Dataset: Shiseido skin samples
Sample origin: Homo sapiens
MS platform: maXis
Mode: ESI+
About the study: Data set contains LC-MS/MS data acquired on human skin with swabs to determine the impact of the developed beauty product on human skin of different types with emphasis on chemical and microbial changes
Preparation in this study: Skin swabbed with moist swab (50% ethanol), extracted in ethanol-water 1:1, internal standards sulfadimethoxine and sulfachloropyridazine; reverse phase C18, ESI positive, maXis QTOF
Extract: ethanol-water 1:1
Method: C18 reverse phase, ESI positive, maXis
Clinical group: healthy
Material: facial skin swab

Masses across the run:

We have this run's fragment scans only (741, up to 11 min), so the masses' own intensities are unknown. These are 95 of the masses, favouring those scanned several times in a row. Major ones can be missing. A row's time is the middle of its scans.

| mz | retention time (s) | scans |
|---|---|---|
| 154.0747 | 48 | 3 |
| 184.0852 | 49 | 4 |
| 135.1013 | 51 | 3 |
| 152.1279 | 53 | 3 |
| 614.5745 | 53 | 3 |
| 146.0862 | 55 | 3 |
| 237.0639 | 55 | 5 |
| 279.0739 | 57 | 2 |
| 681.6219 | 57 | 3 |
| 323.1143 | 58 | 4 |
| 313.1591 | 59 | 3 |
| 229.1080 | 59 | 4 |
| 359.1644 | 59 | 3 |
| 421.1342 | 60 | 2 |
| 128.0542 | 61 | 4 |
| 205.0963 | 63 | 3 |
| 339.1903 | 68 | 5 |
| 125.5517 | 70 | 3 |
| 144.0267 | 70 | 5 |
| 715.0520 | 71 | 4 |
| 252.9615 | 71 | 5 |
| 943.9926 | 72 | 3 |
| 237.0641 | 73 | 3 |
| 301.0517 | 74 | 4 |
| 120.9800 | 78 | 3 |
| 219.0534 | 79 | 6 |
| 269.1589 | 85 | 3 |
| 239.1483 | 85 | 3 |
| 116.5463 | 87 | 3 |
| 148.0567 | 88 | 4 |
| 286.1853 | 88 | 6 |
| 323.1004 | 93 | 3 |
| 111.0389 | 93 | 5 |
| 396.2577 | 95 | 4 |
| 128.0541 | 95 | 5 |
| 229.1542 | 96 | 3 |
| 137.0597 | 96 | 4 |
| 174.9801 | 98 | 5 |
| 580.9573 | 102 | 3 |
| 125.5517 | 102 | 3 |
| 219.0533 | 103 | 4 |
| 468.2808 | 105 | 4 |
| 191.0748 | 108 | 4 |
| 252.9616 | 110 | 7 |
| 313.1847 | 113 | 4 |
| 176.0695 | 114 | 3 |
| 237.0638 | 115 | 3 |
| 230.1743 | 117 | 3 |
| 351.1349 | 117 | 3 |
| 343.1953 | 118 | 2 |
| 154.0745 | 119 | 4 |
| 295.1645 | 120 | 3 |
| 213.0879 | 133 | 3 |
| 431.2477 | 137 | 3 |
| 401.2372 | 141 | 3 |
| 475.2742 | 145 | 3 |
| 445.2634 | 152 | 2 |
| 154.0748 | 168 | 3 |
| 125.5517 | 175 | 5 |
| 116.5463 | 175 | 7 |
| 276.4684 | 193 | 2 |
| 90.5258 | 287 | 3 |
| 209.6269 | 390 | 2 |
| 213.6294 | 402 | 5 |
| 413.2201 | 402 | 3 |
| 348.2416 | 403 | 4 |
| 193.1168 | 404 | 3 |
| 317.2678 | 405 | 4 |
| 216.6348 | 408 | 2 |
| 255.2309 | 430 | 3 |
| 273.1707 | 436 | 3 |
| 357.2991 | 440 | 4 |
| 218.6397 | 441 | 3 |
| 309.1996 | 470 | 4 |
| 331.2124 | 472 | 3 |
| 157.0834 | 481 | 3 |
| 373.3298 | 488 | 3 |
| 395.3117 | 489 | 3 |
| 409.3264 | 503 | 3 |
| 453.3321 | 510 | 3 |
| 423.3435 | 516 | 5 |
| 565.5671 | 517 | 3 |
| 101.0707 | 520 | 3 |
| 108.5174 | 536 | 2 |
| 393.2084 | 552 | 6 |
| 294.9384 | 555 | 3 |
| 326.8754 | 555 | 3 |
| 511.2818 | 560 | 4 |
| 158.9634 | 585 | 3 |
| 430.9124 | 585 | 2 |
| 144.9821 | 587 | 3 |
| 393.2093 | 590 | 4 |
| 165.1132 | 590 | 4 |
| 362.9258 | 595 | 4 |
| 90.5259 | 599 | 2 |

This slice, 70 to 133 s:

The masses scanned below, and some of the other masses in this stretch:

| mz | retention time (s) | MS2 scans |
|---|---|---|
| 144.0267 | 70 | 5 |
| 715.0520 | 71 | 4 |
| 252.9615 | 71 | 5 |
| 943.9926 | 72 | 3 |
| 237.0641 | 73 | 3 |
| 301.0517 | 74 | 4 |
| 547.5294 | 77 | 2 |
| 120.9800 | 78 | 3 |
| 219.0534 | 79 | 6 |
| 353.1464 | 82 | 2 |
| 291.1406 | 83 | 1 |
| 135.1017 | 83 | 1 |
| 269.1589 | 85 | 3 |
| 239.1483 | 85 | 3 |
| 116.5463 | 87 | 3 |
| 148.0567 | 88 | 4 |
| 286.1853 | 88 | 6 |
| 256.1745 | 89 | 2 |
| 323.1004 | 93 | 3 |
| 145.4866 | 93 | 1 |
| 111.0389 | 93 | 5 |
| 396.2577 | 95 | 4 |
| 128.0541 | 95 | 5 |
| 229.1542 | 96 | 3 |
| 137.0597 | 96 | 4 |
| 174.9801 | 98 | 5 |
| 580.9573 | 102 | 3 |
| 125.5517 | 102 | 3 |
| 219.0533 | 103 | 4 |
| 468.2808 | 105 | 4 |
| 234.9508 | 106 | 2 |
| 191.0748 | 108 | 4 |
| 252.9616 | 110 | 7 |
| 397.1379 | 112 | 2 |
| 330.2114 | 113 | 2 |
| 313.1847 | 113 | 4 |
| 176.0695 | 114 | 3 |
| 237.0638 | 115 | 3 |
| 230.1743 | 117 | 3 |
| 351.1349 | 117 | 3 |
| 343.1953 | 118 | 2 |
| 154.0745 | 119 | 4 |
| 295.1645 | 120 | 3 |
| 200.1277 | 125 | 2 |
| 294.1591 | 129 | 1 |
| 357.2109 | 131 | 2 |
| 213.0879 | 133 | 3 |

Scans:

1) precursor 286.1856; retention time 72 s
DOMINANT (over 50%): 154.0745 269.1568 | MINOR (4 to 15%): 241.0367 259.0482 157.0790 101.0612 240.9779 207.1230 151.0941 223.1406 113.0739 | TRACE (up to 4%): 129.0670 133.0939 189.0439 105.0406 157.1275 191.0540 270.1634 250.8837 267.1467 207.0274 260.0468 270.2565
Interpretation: The ion is C11H28NO7+. This scan alone may not settle the call. Much of the strong signal is not assigned to this ion.

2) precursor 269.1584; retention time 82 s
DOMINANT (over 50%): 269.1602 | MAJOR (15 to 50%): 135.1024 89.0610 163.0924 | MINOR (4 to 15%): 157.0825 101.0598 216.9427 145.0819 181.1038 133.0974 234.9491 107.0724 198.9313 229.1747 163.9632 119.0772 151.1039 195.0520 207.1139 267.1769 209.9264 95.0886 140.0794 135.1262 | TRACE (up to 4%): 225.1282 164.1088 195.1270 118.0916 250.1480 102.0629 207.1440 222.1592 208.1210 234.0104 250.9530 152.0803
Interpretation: Best ion formula, uncertain: C11H25O7+. This scan alone may not settle the call.

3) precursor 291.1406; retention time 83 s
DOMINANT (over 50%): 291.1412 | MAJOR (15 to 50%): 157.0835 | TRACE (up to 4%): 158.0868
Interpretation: Ion C11H24NaO7+, likely [M+Na]+ of C11H24O7; structure open. Another ion of the same compound would help confirm this. Confidence 0.80.
Peaks:
157.0835 C6H14NaO3+
291.1412 precursor

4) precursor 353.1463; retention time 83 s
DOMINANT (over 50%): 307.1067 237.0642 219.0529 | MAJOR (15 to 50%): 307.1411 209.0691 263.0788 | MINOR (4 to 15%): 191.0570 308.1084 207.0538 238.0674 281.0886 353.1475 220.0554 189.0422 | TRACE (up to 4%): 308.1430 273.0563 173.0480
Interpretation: Likely metal adduct ion. Confidence 0.53.

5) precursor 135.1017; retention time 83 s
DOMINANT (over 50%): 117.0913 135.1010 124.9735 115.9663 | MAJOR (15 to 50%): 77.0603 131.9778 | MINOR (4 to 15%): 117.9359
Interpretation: The ion is C6H15O3+. This scan alone may not settle the call.

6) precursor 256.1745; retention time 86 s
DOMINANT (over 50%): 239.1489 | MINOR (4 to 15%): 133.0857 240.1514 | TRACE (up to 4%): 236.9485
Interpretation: Likely pentaethylene glycol, OCCOCCOCCOCCOCCO (C10H22O6, [M+NH4]+). Confidence 0.88. Likely class: Organooxygen compounds.
Chance of each structure for C10H22O6 [M+NH4]+:
pentaethylene glycol, OCCOCCOCCOCCOCCO: 88%
not listed: 12%
Peaks:
133.0857 C6H13O3+ from *CCOCCOCCO
239.1489 C10H23O6+ (NH3 lost)

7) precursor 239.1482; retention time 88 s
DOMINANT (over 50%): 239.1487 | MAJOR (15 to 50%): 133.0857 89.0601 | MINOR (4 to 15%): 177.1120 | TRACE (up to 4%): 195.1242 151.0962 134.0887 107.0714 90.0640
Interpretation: Appears at about the same time as scan 6, and the two masses fit one molecule, C10H22O6, as [M+NH4]+ there and [M+H]+ here. Likely pentaethylene glycol, OCCOCCOCCOCCOCCO (C10H22O6, [M+H]+). Confidence 0.88. Likely class: Organooxygen compounds.
Chance of each structure for C10H22O6 [M+H]+:
pentaethylene glycol, OCCOCCOCCOCCOCCO: 88%
not listed: 12%
Peaks:
89.0601 C4H9O2+ from *CCOCCO
107.0714 C4H11O3+ from *OCCOCCO
133.0857 C6H13O3+ from *CCOCCOCCO
151.0962 C6H15O4+ from *OCCOCCOCCO
177.1120 C8H17O4+ from *CCOCCOCCOCCO
195.1242 C8H19O5+ (C2H4O lost)
239.1487 precursor

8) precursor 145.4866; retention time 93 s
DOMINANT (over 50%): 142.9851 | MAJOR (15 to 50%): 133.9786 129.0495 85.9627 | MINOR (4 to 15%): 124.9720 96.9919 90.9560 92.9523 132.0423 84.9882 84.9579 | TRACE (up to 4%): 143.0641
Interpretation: Likely inorganic or metal-containing ion. Confidence 0.80.

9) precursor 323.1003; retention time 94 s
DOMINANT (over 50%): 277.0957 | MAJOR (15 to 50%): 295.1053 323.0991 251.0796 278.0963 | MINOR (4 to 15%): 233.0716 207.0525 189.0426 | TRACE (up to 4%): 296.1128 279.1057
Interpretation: Best ion formula, uncertain: C18H15N2O4+. This scan alone may not settle the call. Confidence 0.72.
Chance of each structure for C18H14N2O4 [M+H]+:
CC(C(=O)O)N1C(=O)c2ccccc2N2C(=O)c3ccccc3C21 (in silico): 12%
not listed: 88%
Peaks:
233.0716 C15H9N2O+ (C3H6O3 lost)
251.0796 C15H11N2O2+ (C3H4O2 lost)
277.0957 C17H13N2O2+ (CH2O2 lost)
295.1053 C17H15N2O3+ (CO lost)
323.0991 precursor

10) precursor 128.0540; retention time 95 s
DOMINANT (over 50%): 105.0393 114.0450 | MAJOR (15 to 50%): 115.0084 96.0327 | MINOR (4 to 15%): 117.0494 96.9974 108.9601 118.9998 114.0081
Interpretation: Best ion formula, uncertain: C6H10NS+. This scan alone may not settle the call. Much of the strong signal is not assigned to this ion.

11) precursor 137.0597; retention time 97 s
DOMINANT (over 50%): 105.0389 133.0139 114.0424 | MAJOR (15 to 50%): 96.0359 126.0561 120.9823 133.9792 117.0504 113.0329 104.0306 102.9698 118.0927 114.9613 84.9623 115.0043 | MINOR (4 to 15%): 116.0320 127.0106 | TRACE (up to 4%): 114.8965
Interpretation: The ion is C8H9O2+. This scan alone may not settle the call. Much of the strong signal is not assigned to this ion.

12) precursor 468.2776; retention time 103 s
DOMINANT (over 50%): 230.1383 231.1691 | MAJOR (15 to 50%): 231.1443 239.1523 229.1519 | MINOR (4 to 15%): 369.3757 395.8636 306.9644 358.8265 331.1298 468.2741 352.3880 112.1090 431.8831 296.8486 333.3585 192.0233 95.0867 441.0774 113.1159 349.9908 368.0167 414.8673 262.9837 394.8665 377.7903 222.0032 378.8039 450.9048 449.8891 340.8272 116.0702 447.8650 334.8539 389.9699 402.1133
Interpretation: Low-mass fragments fit 116.0702 C5H10NO2+, 95.0867 C7H11+.

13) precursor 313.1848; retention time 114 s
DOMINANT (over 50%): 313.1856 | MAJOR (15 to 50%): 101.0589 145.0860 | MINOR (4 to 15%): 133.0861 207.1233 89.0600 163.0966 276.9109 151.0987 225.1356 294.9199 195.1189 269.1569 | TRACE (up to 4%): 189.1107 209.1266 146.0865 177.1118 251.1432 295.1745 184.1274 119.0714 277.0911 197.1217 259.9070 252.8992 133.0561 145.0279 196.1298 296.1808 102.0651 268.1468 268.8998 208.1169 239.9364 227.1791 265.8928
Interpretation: Ion C13H29O8+, likely [M+H]+ of C13H28O8; structure open. Confidence 0.95.
Chance of each structure for C13H28O8 [M+H]+:
OCCOCCOCCOCC(O)COCCOCCO (in silico): 10%
pentaerythritol ethoxylate (3/4 EO/OH), OCCOCC(COCCO)(COCCO)COCCO: 6%
OCCOCCOCCOCCOCC(O)COCCO (in silico): 3%
not listed: 81%
Peaks:
89.0600 C4H9O2+
101.0589 C5H9O2+
119.0714 C5H11O3+
133.0861 C6H13O3+
145.0860 C7H13O3+
163.0966 C7H15O4+
177.1118 C8H17O4+
207.1233 C9H19O5+
225.1356 C9H21O6+ (C4H8O2 lost)
269.1569 C11H25O7+ (C2H4O lost)
295.1745 C13H27O7+ (H2O lost)
313.1856 precursor

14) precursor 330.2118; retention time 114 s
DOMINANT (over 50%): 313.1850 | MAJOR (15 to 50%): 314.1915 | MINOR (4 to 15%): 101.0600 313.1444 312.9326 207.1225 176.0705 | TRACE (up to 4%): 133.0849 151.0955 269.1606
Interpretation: Elutes with scan 13, and together they fit one molecule, C13H28O8, as [M+H]+ there and [M+NH4]+ here. So this ion is probably C13H32NO8+.
Peaks:
101.0600 C5H9O2+
313.1850 C13H29O8+ (NH3 lost)

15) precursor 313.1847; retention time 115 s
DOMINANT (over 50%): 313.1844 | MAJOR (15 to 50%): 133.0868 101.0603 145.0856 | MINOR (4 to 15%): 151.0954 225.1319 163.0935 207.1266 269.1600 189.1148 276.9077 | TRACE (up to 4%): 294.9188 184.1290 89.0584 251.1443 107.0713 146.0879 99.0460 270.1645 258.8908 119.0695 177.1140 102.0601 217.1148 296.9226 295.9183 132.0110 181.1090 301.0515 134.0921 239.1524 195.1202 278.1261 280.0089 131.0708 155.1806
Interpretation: Ion C13H29O8+, likely [M+H]+ of C13H28O8; structure open. Confidence 0.96.
Chance of each structure for C13H28O8 [M+H]+:
OCCOCCOCCOCC(O)COCCOCCO (in silico): 10%
pentaerythritol ethoxylate (3/4 EO/OH), OCCOCC(COCCO)(COCCO)COCCO: 6%
OCCOCCOCCOCCOCC(O)COCCO (in silico): 3%
not listed: 81%
Peaks:
89.0584 C4H9O2+
99.0460 C5H7O2+
101.0603 C5H9O2+
107.0713 C4H11O3+
119.0695 C5H11O3+
131.0708 C6H11O3+
133.0868 C6H13O3+
145.0856 C7H13O3+
151.0954 C6H15O4+
155.1806 C11H23+
177.1140 C8H17O4+
181.1090 C7H17O5+
225.1319 C9H21O6+ (C4H8O2 lost)
269.1600 C11H25O7+ (C2H4O lost)
313.1844 precursor

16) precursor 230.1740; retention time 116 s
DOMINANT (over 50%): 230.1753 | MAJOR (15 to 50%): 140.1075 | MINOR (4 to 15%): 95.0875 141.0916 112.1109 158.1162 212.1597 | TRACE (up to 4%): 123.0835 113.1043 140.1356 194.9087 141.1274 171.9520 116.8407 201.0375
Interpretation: Ion C12H24NO3+, likely [M+H]+ of C12H23NO3; structure open. Confidence 0.87. Likely class: Carboxylic acids and derivatives.
Peaks:
95.0875 C7H11+
112.1109 C7H14N+
140.1075 C8H14NO+ (C4H10O2 lost)
141.0916 C8H13O2+ (C4H11NO lost)
141.1274 C9H17O+ (C3H7NO2 lost)
158.1162 C8H16NO2+ (C4H8O lost)
230.1753 precursor

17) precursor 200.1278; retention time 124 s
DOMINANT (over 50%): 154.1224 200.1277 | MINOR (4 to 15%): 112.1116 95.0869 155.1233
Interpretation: Ion C10H18NO3+, likely [M+H]+ of C10H17NO3; structure open. Confidence 0.98.
Chance of each structure for C10H17NO3 [M+H]+:
4-(acetamidomethyl)cyclohexane-1-carboxylic acid, CC(=O)NCC1CCC(C(=O)O)CC1: 27%
1-acetamido-4-methylcyclohexane-1-carboxylic acid, CC(=O)NC1(C(=O)O)CCC(C)CC1: 7%
2-acetamido-2-cyclohexylacetic acid, CC(=O)NC(C(=O)O)C1CCCCC1: 6%
not listed: 60%
Peaks:
95.0869 C7H11+
112.1116 C7H14N+ (C3H4O3 lost)
154.1224 C9H16NO+ (CH2O2 lost)
200.1277 precursor

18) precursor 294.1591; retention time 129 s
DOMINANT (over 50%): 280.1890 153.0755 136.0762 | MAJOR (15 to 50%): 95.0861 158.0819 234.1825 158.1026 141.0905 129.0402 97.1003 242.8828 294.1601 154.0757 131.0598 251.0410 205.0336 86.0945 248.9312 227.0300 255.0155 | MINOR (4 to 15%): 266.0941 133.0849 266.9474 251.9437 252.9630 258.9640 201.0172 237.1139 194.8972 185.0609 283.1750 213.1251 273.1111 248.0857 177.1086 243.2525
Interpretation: Low-mass fragments fit 97.1003 C7H13+, 95.0861 C7H11+.

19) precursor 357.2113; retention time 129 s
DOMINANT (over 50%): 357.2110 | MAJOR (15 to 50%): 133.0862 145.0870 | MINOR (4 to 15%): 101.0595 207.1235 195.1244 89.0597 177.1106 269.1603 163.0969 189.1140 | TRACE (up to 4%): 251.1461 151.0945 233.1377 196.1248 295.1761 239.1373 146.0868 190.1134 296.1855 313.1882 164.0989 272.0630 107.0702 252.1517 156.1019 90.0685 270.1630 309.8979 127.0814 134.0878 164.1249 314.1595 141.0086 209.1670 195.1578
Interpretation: Ion C15H33O9+, likely [M+H]+ of C15H32O9; structure open. Confidence 0.97.
Chance of each structure for C15H32O9 [M+H]+:
1,3-bis[2-[2-(2-hydroxyethoxy)ethoxy]ethoxy]propan-2-ol, OCCOCCOCCOCC(O)COCCOCCOCCO: 8%
OCCOCCOCC(COCCOCCO)OCCOCCO: 8%
OCCOCCOCCOCCOCCOCCOCC(O)CO: 4%
not listed: 80%
Peaks:
89.0597 C4H9O2+
101.0595 C5H9O2+
107.0702 C4H11O3+
133.0862 C6H13O3+
145.0870 C7H13O3+
163.0969 C7H15O4+
177.1106 C8H17O4+
189.1140 C9H17O4+
195.1244 C8H19O5+
207.1235 C9H19O5+
269.1603 C11H25O7+ (C4H8O2 lost)
295.1761 C13H27O7+ (C2H6O2 lost)
313.1882 C13H29O8+ (C2H4O lost)
357.2110 precursor

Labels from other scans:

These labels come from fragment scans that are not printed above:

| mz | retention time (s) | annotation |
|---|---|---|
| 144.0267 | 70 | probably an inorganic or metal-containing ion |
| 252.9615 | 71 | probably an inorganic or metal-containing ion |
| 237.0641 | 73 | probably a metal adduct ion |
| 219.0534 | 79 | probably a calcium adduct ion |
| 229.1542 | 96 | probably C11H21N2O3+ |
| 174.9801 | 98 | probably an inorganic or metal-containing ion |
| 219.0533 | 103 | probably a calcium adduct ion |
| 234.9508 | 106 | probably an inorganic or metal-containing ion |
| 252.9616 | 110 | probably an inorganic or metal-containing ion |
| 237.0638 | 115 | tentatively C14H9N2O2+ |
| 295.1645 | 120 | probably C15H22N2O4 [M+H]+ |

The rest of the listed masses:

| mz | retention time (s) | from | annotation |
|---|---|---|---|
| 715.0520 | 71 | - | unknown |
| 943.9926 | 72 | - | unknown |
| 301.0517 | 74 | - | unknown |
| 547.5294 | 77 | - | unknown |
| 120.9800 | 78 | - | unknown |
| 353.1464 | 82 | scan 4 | probably a metal adduct ion |
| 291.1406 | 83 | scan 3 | probably C11H24O7 [M+Na]+ |
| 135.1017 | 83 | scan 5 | probably C6H15O3+ |
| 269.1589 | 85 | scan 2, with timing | probably [M+H]+ of the molecule that gives 291.1406 (C11H24O7) |
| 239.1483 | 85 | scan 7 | likely pentaethylene glycol, C10H22O6 [M+H]+, usually a lab contaminant |
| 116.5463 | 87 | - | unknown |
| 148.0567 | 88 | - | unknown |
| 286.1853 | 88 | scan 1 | probably C11H28NO7+ (the spectrum may be mixed) |
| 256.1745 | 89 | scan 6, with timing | probably [M+NH4]+ of the molecule that gives 239.1483 (likely pentaethylene glycol), usually a lab contaminant |
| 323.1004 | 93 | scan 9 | tentatively C18H15N2O4+ |
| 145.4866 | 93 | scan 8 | probably an inorganic or metal-containing ion |
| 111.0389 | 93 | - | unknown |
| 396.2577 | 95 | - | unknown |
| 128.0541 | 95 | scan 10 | tentatively C6H10NS+ (the spectrum may be mixed) |
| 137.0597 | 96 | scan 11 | probably C8H9O2+ (the spectrum may be mixed) |
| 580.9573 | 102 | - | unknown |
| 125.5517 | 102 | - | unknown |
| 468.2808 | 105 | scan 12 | unknown |
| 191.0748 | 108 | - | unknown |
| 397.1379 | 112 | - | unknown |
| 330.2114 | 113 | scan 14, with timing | probably [M+NH4]+ of the molecule that gives 313.1847 (C13H28O8), in a PEG-type series, so probably a contaminant |
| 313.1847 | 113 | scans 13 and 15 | probably C13H28O8 [M+H]+, in a PEG-type series, so probably a contaminant |
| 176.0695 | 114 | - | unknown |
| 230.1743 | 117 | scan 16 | probably C12H23NO3 [M+H]+ |
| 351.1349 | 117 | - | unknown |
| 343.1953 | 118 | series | likely a PEG-type polymer or detergent, in a series with steps of C2H4O |
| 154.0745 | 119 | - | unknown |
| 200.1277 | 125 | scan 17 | probably C10H17NO3 [M+H]+ |
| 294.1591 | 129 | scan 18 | unknown |
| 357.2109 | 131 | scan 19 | probably C15H32O9 [M+H]+, in a PEG-type series, so probably a contaminant |
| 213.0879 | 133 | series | likely a PEG-type polymer or detergent, in a series with steps of C2H4O |

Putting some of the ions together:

- At 83 s, 2 masses probably come from one molecule, C11H24O7: 291.1406 [M+Na]+ and 269.1589 [M+H]+.
- At 85 s, 2 masses probably come from one molecule, likely pentaethylene glycol (C10H22O6), usually a lab contaminant: 239.1483 [M+H]+ and 256.1745 [M+NH4]+.
- At 113 s, 2 masses probably come from one molecule, C13H28O8, in a PEG-type series, so probably a contaminant: 313.1847 [M+H]+ and 330.2114 [M+NH4]+.